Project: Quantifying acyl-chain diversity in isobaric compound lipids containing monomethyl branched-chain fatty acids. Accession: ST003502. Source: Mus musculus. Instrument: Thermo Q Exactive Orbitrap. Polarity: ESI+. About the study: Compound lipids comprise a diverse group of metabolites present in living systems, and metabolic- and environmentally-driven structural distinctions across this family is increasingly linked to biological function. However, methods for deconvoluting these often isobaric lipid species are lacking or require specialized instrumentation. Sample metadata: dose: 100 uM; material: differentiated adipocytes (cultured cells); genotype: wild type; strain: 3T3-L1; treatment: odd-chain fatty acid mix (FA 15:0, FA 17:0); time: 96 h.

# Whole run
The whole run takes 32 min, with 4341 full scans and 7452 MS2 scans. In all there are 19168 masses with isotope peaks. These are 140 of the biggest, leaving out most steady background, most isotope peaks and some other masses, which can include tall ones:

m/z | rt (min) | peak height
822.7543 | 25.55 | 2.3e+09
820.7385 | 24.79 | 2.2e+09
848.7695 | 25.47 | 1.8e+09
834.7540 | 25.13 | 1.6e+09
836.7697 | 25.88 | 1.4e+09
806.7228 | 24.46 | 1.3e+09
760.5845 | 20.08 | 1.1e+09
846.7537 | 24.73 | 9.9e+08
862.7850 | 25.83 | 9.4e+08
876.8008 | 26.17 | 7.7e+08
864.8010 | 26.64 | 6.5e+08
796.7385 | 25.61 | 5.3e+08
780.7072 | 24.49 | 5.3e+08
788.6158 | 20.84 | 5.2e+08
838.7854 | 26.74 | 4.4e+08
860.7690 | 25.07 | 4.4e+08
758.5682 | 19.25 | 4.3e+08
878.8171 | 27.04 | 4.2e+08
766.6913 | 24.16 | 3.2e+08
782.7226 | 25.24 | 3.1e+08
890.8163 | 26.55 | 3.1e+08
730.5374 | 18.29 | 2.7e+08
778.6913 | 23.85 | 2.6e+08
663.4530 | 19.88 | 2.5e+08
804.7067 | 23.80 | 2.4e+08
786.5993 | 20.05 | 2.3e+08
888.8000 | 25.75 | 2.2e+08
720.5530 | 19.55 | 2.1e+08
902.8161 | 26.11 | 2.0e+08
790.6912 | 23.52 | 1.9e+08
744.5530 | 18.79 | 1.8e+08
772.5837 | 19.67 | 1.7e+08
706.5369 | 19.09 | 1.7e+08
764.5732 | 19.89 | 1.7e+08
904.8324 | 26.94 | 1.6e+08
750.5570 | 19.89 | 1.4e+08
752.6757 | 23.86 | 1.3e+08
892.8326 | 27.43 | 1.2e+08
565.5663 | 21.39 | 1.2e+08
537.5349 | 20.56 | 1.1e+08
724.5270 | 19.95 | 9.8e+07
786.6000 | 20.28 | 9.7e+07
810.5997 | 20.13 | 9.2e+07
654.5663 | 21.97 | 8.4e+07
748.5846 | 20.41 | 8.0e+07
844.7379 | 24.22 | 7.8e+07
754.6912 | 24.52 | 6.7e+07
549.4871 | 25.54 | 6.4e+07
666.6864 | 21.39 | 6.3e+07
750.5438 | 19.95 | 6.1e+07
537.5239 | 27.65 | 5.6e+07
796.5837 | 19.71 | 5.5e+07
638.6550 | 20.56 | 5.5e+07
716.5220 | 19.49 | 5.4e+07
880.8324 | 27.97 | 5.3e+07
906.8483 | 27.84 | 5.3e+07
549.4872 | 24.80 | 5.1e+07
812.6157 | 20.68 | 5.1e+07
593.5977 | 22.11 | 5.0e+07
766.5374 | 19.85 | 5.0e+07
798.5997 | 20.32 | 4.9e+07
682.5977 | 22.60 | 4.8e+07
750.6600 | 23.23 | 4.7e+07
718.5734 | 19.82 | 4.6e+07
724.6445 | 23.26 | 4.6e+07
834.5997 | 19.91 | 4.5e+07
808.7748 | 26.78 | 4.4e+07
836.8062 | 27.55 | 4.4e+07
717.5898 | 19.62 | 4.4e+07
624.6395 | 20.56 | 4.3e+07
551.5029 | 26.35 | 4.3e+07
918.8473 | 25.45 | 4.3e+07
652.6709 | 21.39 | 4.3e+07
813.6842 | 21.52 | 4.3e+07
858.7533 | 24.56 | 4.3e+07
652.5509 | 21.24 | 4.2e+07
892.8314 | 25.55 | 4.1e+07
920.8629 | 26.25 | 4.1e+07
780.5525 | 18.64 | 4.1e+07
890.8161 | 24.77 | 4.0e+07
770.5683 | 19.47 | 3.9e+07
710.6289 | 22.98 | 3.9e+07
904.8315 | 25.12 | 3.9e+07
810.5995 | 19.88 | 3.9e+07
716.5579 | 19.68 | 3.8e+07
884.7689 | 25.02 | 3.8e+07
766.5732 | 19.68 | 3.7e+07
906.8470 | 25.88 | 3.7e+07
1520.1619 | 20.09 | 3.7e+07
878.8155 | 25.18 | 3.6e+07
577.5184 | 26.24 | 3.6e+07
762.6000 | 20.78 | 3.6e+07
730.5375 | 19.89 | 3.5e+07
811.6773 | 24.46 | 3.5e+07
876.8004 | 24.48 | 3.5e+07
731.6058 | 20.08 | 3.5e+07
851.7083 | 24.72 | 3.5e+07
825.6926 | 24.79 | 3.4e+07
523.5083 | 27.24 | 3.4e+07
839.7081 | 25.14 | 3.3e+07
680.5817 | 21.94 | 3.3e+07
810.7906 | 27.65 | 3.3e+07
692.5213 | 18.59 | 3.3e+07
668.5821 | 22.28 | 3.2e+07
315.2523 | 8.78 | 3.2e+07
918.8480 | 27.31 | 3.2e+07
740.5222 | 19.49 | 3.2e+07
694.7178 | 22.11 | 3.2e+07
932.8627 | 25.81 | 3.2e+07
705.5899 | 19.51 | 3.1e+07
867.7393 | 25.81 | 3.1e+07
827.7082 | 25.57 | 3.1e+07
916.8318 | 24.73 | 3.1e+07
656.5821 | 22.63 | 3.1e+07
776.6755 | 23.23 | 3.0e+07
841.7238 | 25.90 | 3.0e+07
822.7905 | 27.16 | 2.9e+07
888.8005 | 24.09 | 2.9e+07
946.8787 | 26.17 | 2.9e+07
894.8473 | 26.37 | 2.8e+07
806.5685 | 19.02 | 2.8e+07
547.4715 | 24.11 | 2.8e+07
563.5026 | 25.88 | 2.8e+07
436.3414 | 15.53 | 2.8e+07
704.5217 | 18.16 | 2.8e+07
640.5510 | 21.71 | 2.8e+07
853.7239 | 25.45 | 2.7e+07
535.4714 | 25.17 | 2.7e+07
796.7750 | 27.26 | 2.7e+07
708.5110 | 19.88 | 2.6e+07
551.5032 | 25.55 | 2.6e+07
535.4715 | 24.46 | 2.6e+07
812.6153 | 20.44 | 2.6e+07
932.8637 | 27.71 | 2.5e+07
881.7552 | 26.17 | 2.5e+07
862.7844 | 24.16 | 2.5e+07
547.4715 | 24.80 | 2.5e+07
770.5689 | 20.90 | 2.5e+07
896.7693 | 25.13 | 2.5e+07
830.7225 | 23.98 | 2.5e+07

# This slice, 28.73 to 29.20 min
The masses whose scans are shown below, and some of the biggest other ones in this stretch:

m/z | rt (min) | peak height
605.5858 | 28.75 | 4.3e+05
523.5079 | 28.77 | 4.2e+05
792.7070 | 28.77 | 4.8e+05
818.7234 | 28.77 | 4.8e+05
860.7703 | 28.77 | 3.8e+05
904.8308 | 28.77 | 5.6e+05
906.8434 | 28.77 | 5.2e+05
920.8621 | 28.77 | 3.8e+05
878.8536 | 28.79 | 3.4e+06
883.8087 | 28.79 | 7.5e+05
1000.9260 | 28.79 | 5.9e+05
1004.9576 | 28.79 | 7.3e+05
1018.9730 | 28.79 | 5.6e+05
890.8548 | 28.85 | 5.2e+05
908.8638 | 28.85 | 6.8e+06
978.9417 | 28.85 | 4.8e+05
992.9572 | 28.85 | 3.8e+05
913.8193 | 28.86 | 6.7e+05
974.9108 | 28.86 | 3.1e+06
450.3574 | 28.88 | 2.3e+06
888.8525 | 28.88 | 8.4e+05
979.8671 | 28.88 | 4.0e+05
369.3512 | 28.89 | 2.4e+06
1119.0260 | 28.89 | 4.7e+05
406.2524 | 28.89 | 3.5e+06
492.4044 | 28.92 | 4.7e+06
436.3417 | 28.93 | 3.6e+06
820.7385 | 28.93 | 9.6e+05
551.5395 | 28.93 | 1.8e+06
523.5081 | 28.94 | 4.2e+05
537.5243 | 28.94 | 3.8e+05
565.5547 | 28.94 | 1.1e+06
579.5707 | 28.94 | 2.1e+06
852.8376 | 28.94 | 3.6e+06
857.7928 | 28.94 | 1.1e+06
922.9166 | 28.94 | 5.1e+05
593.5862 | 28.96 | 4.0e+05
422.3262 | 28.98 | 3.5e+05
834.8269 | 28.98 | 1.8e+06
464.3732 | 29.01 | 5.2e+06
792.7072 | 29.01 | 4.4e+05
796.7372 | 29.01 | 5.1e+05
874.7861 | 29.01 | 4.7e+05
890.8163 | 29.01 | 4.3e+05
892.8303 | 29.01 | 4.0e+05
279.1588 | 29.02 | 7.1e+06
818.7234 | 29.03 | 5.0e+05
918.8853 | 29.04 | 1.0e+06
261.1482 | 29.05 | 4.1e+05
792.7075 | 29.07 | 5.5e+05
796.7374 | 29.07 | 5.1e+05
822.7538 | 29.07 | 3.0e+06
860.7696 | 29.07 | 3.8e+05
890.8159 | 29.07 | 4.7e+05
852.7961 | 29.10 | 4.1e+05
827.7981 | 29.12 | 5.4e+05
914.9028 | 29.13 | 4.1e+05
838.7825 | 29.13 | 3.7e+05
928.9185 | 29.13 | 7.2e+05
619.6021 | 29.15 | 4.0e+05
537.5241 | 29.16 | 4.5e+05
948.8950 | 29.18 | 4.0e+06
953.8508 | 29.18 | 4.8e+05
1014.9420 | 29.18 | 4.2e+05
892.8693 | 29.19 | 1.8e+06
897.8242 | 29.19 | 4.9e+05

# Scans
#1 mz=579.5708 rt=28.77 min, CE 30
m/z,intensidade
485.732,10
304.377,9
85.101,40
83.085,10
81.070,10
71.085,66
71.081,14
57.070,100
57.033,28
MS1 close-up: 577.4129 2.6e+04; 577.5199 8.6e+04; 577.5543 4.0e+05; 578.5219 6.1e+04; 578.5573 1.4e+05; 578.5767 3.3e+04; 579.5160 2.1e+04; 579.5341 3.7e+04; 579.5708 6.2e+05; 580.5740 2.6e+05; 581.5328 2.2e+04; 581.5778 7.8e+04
Formula C38H74O3 ([M+H]+), rings plus double bonds: 2. No structure assigned.
Assigned peaks: m/z 57.033 C3H5O+; m/z 57.070 C4H9+; m/z 71.085 C5H11+; m/z 81.070 C6H9+; m/z 83.085 C6H11+; m/z 85.101 C6H13+

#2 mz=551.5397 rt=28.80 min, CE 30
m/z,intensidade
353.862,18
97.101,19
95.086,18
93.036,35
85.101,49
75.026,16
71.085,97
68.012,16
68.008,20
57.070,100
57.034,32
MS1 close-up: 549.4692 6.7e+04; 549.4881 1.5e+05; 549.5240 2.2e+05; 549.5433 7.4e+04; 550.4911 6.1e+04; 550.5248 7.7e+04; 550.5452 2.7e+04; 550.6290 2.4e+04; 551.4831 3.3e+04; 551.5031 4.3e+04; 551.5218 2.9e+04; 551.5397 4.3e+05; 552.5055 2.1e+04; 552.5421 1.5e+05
Tentative formulas, best first: C36H71O3+ 0.89. Top candidate: [M+H]+ of C36H70O3. Assuming C36H71O3+: fragment formulas: 97.101 C7H13+, 95.086 C7H11+, 85.101 C6H13+, 71.085 C5H11+, 57.070 C4H9+, 57.034 C3H5O+.

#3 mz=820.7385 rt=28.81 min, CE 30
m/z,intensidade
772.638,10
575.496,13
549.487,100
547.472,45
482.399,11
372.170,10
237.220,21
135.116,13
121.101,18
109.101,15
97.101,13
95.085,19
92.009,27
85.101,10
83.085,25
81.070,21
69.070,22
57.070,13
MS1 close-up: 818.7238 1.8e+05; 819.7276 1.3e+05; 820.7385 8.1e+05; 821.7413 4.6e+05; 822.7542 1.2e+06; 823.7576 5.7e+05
Level 3: TG 48:2 | C51H94O6 | [M+NH4]+.
Assigned peaks: m/z 57.070 C4H9+; m/z 69.070 C5H9+; m/z 81.070 C6H9+; m/z 83.085 C6H11+; m/z 85.101 C6H13+; m/z 95.085 C7H11+; m/z 97.101 C7H13+; m/z 109.101 C8H13+; m/z 121.101 C9H13+; m/z 135.116 C10H15+; m/z 237.220 C16H29O+; m/z 547.472 C35H63O4+; m/z 549.487 C35H65O4+

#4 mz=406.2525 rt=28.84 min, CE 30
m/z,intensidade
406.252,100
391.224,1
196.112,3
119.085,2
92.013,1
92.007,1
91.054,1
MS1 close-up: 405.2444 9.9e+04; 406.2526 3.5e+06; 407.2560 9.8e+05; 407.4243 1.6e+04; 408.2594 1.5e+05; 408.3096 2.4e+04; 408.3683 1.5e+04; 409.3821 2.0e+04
Tentatively diAMS, CC(C)(c1ccccc1)c1ccc(Nc2ccc(C(C)(C)c3ccccc3)cc2)cc1 (C30H31N, [M+H]+). (p = 0.68). Class: Benzene and substituted derivatives.
Chance of each structure for C30H31N [M+H]+: diAMS, CC(C)(c1ccccc1)c1ccc(Nc2ccc(C(C)(C)c3ccccc3)cc2)cc1, p=68%; not listed, p=32%
Assigned peaks: m/z 91.054 C7H7+; m/z 119.085 C9H11+; m/z 196.112 C14H14N+; m/z 406.252 C30H32N+ (precursor)

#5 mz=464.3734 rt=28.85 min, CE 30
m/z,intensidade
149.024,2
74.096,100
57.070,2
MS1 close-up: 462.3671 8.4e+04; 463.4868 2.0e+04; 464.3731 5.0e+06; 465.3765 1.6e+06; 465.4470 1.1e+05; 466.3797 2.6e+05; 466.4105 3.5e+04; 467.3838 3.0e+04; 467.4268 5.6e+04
Tentative composition C28H50NO4+. (p = 0.78).
Assigned peaks: m/z 74.096 C4H12N+

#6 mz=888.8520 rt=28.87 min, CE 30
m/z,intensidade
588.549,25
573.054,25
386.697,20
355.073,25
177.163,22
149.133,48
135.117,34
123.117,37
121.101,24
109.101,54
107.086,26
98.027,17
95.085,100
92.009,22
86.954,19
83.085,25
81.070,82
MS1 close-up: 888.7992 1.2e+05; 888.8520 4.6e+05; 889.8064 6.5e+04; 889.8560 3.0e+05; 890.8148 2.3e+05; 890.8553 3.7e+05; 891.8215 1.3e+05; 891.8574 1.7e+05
Fragments with one fitting formula: 149.133 C11H17+, 123.117 C9H15+, 121.101 C9H13+, 109.101 C8H13+, 95.085 C7H11+, 83.085 C6H11+, 81.070 C6H9+.

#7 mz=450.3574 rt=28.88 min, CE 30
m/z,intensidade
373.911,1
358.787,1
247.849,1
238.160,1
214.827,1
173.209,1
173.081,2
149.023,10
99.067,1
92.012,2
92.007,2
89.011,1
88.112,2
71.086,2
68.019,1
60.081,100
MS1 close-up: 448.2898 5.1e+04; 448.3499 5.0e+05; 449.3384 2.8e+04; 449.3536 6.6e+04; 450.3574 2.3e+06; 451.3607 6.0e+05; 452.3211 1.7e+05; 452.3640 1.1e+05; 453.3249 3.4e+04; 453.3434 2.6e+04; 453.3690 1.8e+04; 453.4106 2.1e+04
The ion is C27H48NO4+. A better scan would help confirm this. (p = 0.95).
Assigned peaks: m/z 60.081 C3H10N+; m/z 149.023 C8H5O3+

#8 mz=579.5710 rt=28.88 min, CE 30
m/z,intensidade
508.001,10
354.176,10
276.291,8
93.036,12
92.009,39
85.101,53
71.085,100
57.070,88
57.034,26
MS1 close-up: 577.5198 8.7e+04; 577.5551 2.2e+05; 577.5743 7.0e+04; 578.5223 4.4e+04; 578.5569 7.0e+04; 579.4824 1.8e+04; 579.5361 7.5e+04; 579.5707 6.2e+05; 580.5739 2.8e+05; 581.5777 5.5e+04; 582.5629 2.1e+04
Tentative formulas, best first: C38H75O3+ 0.84. Top candidate: [M+H]+ of C38H74O3. Assuming C38H75O3+: peaks explained: 85.101 C6H13+, 71.085 C5H11+, 57.070 C4H9+, 57.034 C3H5O+.

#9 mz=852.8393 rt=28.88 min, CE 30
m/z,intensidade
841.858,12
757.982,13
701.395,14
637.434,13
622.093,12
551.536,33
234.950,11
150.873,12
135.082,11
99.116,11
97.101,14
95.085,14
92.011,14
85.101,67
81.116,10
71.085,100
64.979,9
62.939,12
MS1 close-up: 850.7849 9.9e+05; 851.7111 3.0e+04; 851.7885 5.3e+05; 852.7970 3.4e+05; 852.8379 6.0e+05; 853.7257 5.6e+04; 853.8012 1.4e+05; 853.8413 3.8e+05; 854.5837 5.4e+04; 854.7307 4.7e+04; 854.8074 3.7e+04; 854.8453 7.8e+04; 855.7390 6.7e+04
Likely formula C54H106O5 ([M+NH4]+, ion C54H110NO5+). A better scan would help confirm this. (p = 0.72).
Assigned peaks: m/z 71.085 C5H11+; m/z 85.101 C6H13+; m/z 95.085 C7H11+; m/z 97.101 C7H13+; m/z 99.116 C7H15+

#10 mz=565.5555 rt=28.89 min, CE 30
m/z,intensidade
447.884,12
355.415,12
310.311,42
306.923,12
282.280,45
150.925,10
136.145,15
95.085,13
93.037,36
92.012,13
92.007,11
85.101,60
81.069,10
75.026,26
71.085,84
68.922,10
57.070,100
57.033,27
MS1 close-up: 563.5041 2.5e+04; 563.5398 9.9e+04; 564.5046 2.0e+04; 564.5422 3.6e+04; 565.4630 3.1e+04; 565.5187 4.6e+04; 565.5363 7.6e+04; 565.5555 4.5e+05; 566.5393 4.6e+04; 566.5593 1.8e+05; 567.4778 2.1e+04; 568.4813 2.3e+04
Tentative formulas, best first: C37H73O3+ 0.73. Top candidate: [M+H]+ of C37H72O3. Assuming C37H73O3+: fragments: 95.085 C7H11+, 85.101 C6H13+, 81.069 C6H9+, 71.085 C5H11+, 57.070 C4H9+, 57.033 C3H5O+.

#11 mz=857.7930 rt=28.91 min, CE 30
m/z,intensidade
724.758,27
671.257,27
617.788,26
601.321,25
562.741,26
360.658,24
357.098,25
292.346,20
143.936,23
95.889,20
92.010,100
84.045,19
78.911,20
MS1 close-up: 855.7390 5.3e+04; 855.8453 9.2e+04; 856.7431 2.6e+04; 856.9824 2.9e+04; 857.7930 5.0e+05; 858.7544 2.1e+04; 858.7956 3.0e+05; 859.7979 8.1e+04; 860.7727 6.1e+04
Appears at about the same time as scan 9, and together they fit one molecule, C54H106O5, as [M+NH4]+ there and [M+Na]+ here. The ion is then C54H106NaO5+.

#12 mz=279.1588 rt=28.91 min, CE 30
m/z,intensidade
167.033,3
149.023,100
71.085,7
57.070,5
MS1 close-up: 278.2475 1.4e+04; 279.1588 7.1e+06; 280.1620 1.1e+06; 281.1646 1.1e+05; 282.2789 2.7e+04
Tentatively MEHP, CCCCC(CC)COC(=O)c1ccccc1C(=O)O (C16H22O4, [M+H]+). (p = 0.66). Class: Benzene and substituted derivatives.
Chance of each structure for C16H22O4 [M+H]+: MEHP, CCCCC(CC)COC(=O)c1ccccc1C(=O)O, p=66%; Octyl hydrogen phthalate, CCCCCCCCOC(=O)c1ccccc1C(=O)O, p=4%; not listed, p=30%
Assigned peaks: m/z 57.070 C4H9+; m/z 71.085 C5H11+; m/z 149.023 C8H5O3+ loss of C8H18O

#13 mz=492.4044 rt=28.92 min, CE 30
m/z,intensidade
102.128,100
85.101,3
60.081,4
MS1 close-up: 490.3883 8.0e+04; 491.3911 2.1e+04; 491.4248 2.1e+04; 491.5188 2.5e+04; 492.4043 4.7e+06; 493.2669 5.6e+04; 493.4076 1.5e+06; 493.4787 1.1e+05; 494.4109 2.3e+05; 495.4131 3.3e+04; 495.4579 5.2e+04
Tentative composition C30H54NO4+. (p = 0.81)

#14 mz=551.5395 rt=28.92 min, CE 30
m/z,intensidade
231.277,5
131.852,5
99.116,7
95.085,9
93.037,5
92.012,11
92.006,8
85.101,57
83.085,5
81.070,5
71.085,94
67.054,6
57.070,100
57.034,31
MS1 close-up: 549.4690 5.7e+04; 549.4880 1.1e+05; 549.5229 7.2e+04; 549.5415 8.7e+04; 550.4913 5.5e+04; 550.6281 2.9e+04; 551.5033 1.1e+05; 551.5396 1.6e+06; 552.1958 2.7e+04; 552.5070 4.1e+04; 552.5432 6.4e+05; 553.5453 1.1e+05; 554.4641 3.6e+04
Formula only (level 4): ion C36H71O3+; adduct uncertain.
Assigned peaks: m/z 57.034 C3H5O+; m/z 57.070 C4H9+; m/z 67.054 C5H7+; m/z 71.085 C5H11+; m/z 81.070 C6H9+; m/z 83.085 C6H11+; m/z 85.101 C6H13+; m/z 95.085 C7H11+; m/z 99.116 C7H15+

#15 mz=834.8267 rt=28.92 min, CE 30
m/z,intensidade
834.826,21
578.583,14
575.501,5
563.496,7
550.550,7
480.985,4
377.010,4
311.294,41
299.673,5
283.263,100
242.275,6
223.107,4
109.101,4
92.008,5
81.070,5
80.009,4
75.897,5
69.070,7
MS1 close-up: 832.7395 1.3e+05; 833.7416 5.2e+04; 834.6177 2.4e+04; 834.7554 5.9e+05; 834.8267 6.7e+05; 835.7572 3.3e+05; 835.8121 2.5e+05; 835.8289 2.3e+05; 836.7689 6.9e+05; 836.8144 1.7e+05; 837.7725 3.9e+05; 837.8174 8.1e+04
Tentative composition C54H108NO4+. (p = 0.83).
Assigned peaks: m/z 69.070 C5H9+; m/z 81.070 C6H9+; m/z 109.101 C8H13+; m/z 283.263 C18H35O2+; m/z 311.294 C20H39O2+; m/z 834.826 C54H108NO4+ (precursor)

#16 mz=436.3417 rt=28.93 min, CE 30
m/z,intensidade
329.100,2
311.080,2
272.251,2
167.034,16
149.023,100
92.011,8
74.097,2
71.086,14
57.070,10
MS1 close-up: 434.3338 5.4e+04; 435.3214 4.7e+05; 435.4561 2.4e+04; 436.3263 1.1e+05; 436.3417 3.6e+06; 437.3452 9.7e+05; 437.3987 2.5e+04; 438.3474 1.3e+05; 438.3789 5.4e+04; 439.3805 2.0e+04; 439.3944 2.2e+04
Likely formula C26H42O4 ([M+NH4]+, ion C26H46NO4+). (p = 0.92). Class: Benzene and substituted derivatives.
Chance of each structure for C26H42O4 [M+NH4]+: Dinonyl phthalate, CCCCCCCCCOC(=O)c1ccccc1C(=O)OCCCCCCCCC, p=11%; Octyl decyl phthalate, CCCCCCCCCCOC(=O)c1ccccc1C(=O)OCCCCCCCC, p=5%; 1-O-heptyl 2-O-undecyl benzene-1,2-dicarboxylate, CCCCCCCCCCCOC(=O)c1ccccc1C(=O)OCCCCCCC, p=4%; bis(2-ethylheptyl) benzene-1,2-dicarboxylate, CCCCCC(CC)COC(=O)c1ccccc1C(=O)OCC(CC)CCCCC, p=3%; not listed, p=77%
Assigned peaks: m/z 57.070 C4H9+; m/z 71.086 C5H11+; m/z 149.023 C8H5O3+; m/z 167.034 C8H7O4+

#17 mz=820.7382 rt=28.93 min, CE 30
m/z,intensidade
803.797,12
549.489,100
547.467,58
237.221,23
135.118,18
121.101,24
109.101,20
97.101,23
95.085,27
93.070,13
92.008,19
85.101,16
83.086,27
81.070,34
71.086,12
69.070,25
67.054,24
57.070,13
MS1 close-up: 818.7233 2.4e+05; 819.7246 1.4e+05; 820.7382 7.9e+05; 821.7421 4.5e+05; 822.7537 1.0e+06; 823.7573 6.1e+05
The ion is C51H98NO6+. (p = 1.00). Class: Glycerolipids.
Assigned peaks: m/z 57.070 C4H9+; m/z 67.054 C5H7+; m/z 69.070 C5H9+; m/z 71.086 C5H11+; m/z 81.070 C6H9+; m/z 83.086 C6H11+; m/z 85.101 C6H13+; m/z 93.070 C7H9+; m/z 95.085 C7H11+; m/z 97.101 C7H13+; m/z 109.101 C8H13+; m/z 121.101 C9H13+; m/z 237.221 C16H29O+

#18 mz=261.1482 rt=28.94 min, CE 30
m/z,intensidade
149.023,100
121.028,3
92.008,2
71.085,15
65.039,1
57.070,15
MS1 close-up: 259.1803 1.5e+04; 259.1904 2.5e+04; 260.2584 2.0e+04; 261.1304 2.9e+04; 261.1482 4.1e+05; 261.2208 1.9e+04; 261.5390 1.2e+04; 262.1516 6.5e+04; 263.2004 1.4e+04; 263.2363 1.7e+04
The ion is C16H21O3+. (p = 1.00). Class: Benzene and substituted derivatives.
Assigned peaks: m/z 57.070 C4H9+; m/z 71.085 C5H11+ loss of C11H10O3; m/z 149.023 C8H5O3+ loss of C8H16

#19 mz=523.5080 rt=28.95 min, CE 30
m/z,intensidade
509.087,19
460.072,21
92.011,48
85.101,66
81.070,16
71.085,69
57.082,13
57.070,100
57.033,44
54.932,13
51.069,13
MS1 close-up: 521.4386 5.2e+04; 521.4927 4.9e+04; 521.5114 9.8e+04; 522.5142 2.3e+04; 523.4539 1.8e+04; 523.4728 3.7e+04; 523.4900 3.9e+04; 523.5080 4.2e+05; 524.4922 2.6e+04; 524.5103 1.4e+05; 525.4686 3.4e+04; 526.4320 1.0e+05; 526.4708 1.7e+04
Tentative composition C34H67O3+. (p = 0.62).
Assigned peaks: m/z 57.033 C3H5O+; m/z 57.070 C4H9+; m/z 71.085 C5H11+; m/z 81.070 C6H9+; m/z 85.101 C6H13+

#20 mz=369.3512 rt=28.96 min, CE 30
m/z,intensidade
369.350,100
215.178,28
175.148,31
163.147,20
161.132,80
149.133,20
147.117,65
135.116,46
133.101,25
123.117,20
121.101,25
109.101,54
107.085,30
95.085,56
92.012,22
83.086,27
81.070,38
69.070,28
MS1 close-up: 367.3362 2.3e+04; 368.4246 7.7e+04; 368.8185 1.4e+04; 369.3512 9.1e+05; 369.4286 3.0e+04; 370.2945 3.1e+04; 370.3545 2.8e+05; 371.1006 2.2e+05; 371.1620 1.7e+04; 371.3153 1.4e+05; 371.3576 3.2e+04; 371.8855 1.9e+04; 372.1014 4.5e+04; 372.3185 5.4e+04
The ion is C27H45+. (p = 1.00). Class: Steroids and steroid derivatives.
Assigned peaks: m/z 69.070 C5H9+; m/z 81.070 C6H9+; m/z 83.086 C6H11+; m/z 95.085 C7H11+; m/z 107.085 C8H11+; m/z 109.101 C8H13+; m/z 121.101 C9H13+; m/z 123.117 C9H15+; m/z 133.101 C10H13+; m/z 135.116 C10H15+; m/z 147.117 C11H15+; m/z 149.133 C11H17+; m/z 161.132 C12H17+; m/z 163.147 C12H19+; m/z 175.148 C13H19+ loss of C14H26; m/z 215.178 C16H23+ loss of C11H22; m/z 369.350 C27H45+ (precursor)

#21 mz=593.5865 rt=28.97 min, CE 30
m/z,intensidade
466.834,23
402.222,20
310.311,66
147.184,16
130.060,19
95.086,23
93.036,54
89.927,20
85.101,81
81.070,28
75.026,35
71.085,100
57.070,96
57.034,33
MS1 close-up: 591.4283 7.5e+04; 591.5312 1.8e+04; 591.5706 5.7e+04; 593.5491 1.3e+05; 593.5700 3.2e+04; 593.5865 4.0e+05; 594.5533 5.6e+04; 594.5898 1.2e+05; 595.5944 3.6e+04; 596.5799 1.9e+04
Tentative formulas, best first: C39H77O3+ 0.65. Top candidate: [M+H]+ of C39H76O3. Assuming C39H77O3+: fragments: 95.086 C7H11+, 85.101 C6H13+, 81.070 C6H9+, 71.085 C5H11+, 57.070 C4H9+, 57.034 C3H5O+.

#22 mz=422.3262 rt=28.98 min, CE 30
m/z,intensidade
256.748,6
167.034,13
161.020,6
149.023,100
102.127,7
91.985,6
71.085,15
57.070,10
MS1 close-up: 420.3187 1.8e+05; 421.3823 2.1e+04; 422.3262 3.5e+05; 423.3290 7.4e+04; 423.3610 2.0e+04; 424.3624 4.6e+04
Likely formula C25H40O4 ([M+NH4]+, ion C25H44NO4+). (p = 0.93). Class: Benzene and substituted derivatives.
Assigned peaks: m/z 57.070 C4H9+; m/z 71.085 C5H11+; m/z 149.023 C8H5O3+; m/z 167.034 C8H7O4+

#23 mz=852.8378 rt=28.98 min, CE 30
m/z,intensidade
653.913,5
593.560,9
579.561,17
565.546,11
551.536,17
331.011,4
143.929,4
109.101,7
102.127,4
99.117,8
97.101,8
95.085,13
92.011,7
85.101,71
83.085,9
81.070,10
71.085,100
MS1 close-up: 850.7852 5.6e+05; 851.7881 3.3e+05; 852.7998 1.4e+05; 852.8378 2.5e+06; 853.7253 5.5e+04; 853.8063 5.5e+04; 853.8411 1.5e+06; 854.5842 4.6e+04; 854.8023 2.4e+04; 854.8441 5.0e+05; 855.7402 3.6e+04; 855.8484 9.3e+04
Likely formula C54H106O5 ([M+NH4]+, ion C54H110NO5+). A better scan would help confirm this. (p = 0.72).
Assigned peaks: m/z 71.085 C5H11+; m/z 81.070 C6H9+; m/z 83.085 C6H11+; m/z 85.101 C6H13+; m/z 95.085 C7H11+; m/z 97.101 C7H13+; m/z 99.117 C7H15+; m/z 109.101 C8H13+

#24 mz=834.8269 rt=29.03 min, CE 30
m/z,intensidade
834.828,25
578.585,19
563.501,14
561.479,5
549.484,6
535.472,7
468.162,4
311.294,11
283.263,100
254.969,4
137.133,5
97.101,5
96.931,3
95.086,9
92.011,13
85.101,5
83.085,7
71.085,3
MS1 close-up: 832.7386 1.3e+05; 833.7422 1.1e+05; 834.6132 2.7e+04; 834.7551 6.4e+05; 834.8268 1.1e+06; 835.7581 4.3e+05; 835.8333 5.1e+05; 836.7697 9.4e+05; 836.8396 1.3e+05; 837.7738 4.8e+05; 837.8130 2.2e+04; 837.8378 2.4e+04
Tentative composition C54H108NO4+. A better scan would help confirm this. (p = 0.81).
Assigned peaks: m/z 83.085 C6H11+; m/z 85.101 C6H13+; m/z 95.086 C7H11+; m/z 97.101 C7H13+; m/z 137.133 C10H17+; m/z 283.263 C18H35O2+; m/z 311.294 C20H39O2+; m/z 578.585 C38H76NO2+; m/z 834.828 C54H108NO4+ (precursor)

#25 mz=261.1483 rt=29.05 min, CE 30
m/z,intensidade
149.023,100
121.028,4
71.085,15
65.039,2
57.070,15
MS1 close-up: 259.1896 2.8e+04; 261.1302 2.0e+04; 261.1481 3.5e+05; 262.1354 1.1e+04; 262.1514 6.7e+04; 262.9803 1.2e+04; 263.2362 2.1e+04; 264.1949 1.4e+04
The ion is C16H21O3+. (p = 1.00). Class: Benzene and substituted derivatives.
Assigned peaks: m/z 57.070 C4H9+; m/z 71.085 C5H11+ loss of C11H10O3; m/z 149.023 C8H5O3+ loss of C8H16

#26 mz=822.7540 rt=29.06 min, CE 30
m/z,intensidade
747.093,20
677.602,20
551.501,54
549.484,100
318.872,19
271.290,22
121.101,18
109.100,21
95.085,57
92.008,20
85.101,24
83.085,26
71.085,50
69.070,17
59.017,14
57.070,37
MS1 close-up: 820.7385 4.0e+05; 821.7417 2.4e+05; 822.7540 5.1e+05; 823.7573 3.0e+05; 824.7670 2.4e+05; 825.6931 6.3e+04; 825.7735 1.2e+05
Lipid: TG 48:1 (C51H96O6, [M+NH4]+).
Assigned peaks: m/z 57.070 C4H9+; m/z 69.070 C5H9+; m/z 71.085 C5H11+; m/z 83.085 C6H11+; m/z 85.101 C6H13+; m/z 95.085 C7H11+; m/z 109.100 C8H13+; m/z 121.101 C9H13+; m/z 551.501 C35H67O4+

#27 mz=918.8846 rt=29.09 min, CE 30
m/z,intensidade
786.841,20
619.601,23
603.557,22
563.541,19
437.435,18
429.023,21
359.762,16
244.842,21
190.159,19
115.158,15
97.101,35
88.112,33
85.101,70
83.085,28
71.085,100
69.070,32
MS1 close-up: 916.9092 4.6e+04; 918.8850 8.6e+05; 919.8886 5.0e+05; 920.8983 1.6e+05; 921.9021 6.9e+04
Tentative composition C59H116NO5+. (p = 0.81). Class: Glycerolipids.
Assigned peaks: m/z 69.070 C5H9+; m/z 71.085 C5H11+; m/z 83.085 C6H11+; m/z 85.101 C6H13+; m/z 97.101 C7H13+; m/z 190.159 C13H20N+; m/z 437.435 C29H57O2+; m/z 603.557 C39H73NO3+•; m/z 619.601 C41H79O3+; m/z 786.841 C54H108NO+ loss of C5H8O4

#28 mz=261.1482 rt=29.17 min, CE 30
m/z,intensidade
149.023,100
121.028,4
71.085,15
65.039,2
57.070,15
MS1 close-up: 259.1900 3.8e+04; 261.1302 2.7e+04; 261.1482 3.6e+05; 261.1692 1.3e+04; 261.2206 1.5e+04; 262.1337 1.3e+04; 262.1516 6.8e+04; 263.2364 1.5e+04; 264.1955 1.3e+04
The ion is C16H21O3+. (p = 1.00). Class: Benzene and substituted derivatives.
Assigned peaks: m/z 57.070 C4H9+; m/z 71.085 C5H11+ loss of C11H10O3; m/z 149.023 C8H5O3+ loss of C8H16

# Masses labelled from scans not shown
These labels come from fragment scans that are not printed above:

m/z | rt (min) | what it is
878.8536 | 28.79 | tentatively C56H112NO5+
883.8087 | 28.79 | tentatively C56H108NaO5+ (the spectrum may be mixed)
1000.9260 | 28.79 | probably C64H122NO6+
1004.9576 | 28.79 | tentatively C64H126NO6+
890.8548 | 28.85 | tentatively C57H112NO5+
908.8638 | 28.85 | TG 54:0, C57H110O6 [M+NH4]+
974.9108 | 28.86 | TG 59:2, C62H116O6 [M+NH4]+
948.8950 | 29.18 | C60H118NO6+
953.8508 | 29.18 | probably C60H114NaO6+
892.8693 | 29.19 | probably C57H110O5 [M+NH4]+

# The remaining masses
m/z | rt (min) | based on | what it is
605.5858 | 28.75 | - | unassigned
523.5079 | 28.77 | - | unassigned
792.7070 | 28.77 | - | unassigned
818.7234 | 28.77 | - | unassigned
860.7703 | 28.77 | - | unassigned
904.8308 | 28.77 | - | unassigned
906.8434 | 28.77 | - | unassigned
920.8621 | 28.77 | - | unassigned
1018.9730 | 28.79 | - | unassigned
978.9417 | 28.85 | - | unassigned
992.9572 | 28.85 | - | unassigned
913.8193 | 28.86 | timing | probably [M+Na]+ of the molecule that gives 908.8638 (TG 54:0)
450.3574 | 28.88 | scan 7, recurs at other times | probably C27H48NO4+ (perhaps background, or a peak's tail)
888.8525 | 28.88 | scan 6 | unassigned
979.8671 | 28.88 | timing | probably [M+Na]+ of the molecule that gives 974.9108 (TG 59:2)
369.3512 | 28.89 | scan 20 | C27H45+
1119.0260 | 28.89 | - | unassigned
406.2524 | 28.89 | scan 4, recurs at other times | tentatively diAMS, C30H31N [M+H]+, usually a lab contaminant (perhaps background, or a peak's tail)
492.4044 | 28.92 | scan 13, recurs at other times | tentatively C30H54NO4+ (perhaps background, or a peak's tail)
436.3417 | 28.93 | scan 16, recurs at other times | probably C26H42O4 [M+NH4]+ (perhaps background, or a peak's tail)
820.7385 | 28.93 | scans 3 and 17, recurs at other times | TG 48:2, C51H94O6 [M+NH4]+ (perhaps background, or a peak's tail)
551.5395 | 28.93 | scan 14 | C36H71O3+
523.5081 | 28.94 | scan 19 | tentatively C34H67O3+
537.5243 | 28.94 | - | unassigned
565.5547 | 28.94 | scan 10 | unassigned
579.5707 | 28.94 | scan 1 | probably C38H74O3 [M+H]+
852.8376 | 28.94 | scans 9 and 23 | probably C54H106O5 [M+NH4]+
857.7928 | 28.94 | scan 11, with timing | probably [M+Na]+ of the molecule that gives 852.8376 (C54H106O5)
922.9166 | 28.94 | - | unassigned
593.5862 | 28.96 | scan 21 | unassigned
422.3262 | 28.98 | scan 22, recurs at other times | probably C25H40O4 [M+NH4]+ (perhaps background, or a peak's tail)
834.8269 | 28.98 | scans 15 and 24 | tentatively C54H108NO4+
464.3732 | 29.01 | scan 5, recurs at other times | tentatively C28H50NO4+ (perhaps background, or a peak's tail)
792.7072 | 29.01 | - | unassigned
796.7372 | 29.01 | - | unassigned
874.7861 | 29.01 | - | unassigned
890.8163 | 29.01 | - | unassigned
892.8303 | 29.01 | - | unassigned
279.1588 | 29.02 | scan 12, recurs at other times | tentatively MEHP, C16H22O4 [M+H]+, usually a lab contaminant (perhaps background, or a peak's tail)
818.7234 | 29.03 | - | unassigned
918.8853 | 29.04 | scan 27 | tentatively C59H116NO5+
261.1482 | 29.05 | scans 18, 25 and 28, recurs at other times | C16H21O3+ (perhaps background, or a peak's tail)
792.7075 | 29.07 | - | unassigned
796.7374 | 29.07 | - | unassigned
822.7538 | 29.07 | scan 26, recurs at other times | TG 48:1, C51H96O6 [M+NH4]+ (perhaps background, or a peak's tail)
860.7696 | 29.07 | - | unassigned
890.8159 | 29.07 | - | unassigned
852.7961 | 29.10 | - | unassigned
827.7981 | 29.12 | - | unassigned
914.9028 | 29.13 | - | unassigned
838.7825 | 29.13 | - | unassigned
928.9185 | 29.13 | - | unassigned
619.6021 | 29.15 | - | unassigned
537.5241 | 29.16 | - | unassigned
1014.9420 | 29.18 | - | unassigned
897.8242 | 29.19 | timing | probably [M+Na]+ of the molecule that gives 892.8693 (C57H110O5)

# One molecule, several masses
- At 28.85 min, 2 masses probably come from one molecule, TG 54:0 (C57H110O6): 908.8638 [M+NH4]+ and 913.8193 [M+Na]+.
- At 28.86 min, 2 masses probably come from one molecule, TG 59:2 (C62H116O6): 974.9108 [M+NH4]+ and 979.8671 [M+Na]+.
- At 28.94 min, 2 masses probably come from one molecule, C54H106O5: 852.8376 [M+NH4]+ and 857.7928 [M+Na]+.
- At 29.19 min, 2 masses probably come from one molecule, C57H110O5: 892.8693 [M+NH4]+ and 897.8242 [M+Na]+.